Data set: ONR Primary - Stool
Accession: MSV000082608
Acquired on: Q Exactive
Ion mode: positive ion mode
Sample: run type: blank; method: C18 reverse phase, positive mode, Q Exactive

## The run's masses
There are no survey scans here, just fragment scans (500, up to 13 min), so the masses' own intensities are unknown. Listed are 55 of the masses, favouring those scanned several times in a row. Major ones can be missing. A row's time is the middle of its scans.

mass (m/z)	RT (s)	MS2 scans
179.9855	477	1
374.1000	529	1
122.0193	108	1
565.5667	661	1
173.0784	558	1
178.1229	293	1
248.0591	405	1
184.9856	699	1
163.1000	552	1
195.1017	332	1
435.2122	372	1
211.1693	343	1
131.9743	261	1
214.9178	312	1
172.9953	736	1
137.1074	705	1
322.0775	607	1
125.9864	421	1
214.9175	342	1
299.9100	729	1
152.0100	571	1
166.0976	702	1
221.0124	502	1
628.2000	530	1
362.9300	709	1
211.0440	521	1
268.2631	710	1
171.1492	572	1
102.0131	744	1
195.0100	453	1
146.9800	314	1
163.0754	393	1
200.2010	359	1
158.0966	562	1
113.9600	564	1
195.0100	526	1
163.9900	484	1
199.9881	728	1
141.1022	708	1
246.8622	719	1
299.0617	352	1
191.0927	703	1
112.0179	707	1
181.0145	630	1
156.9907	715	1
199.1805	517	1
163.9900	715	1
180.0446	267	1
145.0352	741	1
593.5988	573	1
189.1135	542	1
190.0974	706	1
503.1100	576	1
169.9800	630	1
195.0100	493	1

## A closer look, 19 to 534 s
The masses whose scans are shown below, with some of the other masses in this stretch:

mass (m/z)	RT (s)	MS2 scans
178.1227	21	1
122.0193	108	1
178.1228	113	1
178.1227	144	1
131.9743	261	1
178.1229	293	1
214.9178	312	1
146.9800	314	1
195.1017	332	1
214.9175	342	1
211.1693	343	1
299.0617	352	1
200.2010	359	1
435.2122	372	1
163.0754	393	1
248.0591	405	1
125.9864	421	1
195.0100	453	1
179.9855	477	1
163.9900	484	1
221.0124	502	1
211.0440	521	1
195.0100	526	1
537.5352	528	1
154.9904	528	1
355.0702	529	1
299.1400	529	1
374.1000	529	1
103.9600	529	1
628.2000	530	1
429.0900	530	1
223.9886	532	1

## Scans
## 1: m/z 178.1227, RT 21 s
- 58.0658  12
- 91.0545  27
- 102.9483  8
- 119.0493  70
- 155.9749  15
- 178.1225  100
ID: Ion C11H16NO+, likely [M+H]+ of C11H15NO; structure open.
Chance of each structure for C11H16NO [M]+:
- trimethyl(phenacyl)azanium, C[N+](C)(C)CC(=O)c1ccccc1 (0.15)
- [(E)-2-(4-hydroxyphenyl)ethenyl]-trimethylazanium, C[N+](C)(C)C=Cc1ccc(O)cc1 (0.03)
- other (0.82)
Fragment ions:
- m/z 58.0658 C3H8N+
- m/z 91.0545 C7H7+ (loss of C4H9NO)
- m/z 119.0493 C8H7O+ (loss of C3H9N)
- m/z 178.1225 precursor

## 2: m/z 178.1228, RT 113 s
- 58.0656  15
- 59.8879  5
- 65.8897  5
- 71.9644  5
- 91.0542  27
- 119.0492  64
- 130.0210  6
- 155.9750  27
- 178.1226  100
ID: The ion is C11H16NO+.
Chance of each structure for C11H16NO [M]+:
- (3-formylphenyl)methyl-trimethylazanium, C[N+](C)(C)Cc1cccc(C=O)c1 (0.27)
- (2-formylphenyl)methyl-trimethylazanium, C[N+](C)(C)Cc1ccccc1C=O (0.27)
- trimethyl(phenacyl)azanium, C[N+](C)(C)CC(=O)c1ccccc1 (0.16)
- (4-formylphenyl)methyl-trimethylazanium, C[N+](C)(C)Cc1ccc(C=O)cc1 (0.04)
- other (0.26)
Fragment ions:
- m/z 58.0656 C3H8N+
- m/z 91.0542 C7H7+ (loss of C4H9NO)
- m/z 119.0492 C8H7O+ (loss of C3H9N)
- m/z 178.1226 precursor

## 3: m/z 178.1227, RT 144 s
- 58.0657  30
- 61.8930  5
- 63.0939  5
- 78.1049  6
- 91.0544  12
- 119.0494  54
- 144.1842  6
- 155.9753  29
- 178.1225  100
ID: The ion is C11H16NO+.
Chance of each structure for C11H16NO [M]+:
- (3-formylphenyl)methyl-trimethylazanium, C[N+](C)(C)Cc1cccc(C=O)c1 (0.27)
- (2-formylphenyl)methyl-trimethylazanium, C[N+](C)(C)Cc1ccccc1C=O (0.27)
- trimethyl(phenacyl)azanium, C[N+](C)(C)CC(=O)c1ccccc1 (0.16)
- (4-formylphenyl)methyl-trimethylazanium, C[N+](C)(C)Cc1ccc(C=O)cc1 (0.04)
- other (0.26)
Fragment ions:
- m/z 58.0657 C3H8N+
- m/z 91.0544 C7H7+ (loss of C4H9NO)
- m/z 119.0494 C8H7O+ (loss of C3H9N)
- m/z 178.1225 precursor

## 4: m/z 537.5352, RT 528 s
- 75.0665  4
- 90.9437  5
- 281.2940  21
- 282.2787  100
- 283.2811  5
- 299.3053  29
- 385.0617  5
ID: [M+H]+ of C34H68N2O2; a weak lead is N-[2-(hexadecanoylamino)ethyl]hexadecanamide, CCCCCCCCCCCCCCCC(=O)NCCNC(=O)CCCCCCCCCCCCCCC or something close to it.
Fragment ions:
- m/z 281.2940 C18H37N2+
- m/z 282.2787 C18H36NO+
- m/z 299.3053 C18H39N2O+

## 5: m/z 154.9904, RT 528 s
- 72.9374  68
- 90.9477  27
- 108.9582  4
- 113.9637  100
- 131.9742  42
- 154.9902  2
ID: Likely inorganic or metal-containing ion.

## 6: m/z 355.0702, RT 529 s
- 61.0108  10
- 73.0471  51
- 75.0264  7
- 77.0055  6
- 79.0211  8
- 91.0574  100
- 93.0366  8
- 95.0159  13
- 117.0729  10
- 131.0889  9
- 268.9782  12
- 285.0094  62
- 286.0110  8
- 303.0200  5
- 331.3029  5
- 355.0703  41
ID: Likely siloxane background ion.

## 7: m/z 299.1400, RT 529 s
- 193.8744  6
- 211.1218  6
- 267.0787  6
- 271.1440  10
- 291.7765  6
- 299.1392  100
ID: Best ion formula, uncertain: C17H19N2O3+. This scan alone may not settle the call.

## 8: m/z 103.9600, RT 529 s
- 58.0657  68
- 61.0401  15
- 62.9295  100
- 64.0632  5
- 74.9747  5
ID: Likely inorganic or metal-containing ion. This scan alone may not settle the call.

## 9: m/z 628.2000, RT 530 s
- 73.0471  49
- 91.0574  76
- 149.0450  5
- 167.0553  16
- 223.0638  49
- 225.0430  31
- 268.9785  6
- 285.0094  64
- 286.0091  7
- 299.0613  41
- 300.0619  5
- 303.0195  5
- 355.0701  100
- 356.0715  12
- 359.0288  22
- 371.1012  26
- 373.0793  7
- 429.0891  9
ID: Likely siloxane background ion.

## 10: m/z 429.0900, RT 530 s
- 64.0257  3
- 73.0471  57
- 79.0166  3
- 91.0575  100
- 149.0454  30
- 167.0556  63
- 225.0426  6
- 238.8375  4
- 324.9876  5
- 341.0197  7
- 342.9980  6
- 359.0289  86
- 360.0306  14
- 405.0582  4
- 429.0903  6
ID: Likely siloxane background ion.

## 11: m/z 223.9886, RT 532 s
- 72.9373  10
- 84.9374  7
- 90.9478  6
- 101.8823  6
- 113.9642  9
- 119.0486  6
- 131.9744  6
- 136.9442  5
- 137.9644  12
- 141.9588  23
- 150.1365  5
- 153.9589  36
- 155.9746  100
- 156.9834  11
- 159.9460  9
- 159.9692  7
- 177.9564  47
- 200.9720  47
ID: Likely inorganic or metal-containing ion.

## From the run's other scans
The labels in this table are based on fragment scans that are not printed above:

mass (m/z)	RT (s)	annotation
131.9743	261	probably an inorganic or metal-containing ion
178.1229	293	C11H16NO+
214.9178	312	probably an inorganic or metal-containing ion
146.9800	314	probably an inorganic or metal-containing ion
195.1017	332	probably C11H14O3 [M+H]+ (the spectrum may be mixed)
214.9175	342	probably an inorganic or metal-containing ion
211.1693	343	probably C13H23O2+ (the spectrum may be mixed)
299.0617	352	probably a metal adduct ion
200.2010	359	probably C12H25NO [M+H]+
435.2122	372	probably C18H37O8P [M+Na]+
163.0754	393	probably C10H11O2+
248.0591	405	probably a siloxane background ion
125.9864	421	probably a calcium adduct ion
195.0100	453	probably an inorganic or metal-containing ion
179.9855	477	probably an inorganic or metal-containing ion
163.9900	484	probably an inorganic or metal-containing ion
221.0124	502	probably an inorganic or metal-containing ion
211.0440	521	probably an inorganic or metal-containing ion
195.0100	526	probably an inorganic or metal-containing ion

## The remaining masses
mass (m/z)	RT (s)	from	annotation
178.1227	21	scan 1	probably C11H15NO [M+H]+
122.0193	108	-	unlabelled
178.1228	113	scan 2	C11H16NO+
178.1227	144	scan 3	C11H16NO+
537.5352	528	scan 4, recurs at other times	tentatively N-[2-(hexadecanoylamino)ethyl]hexadecanamide or an isomer, C34H68N2O2 [M+H]+, usually a lab contaminant (perhaps background, or a peak's tail)
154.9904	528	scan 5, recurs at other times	probably an inorganic or metal-containing ion (perhaps background, or a peak's tail)
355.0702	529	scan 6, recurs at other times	probably a siloxane background ion (perhaps background, or a peak's tail)
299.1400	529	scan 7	tentatively C17H19N2O3+
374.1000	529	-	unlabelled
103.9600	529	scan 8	probably an inorganic or metal-containing ion
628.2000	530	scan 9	probably a siloxane background ion
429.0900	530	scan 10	probably a siloxane background ion
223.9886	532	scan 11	probably an inorganic or metal-containing ion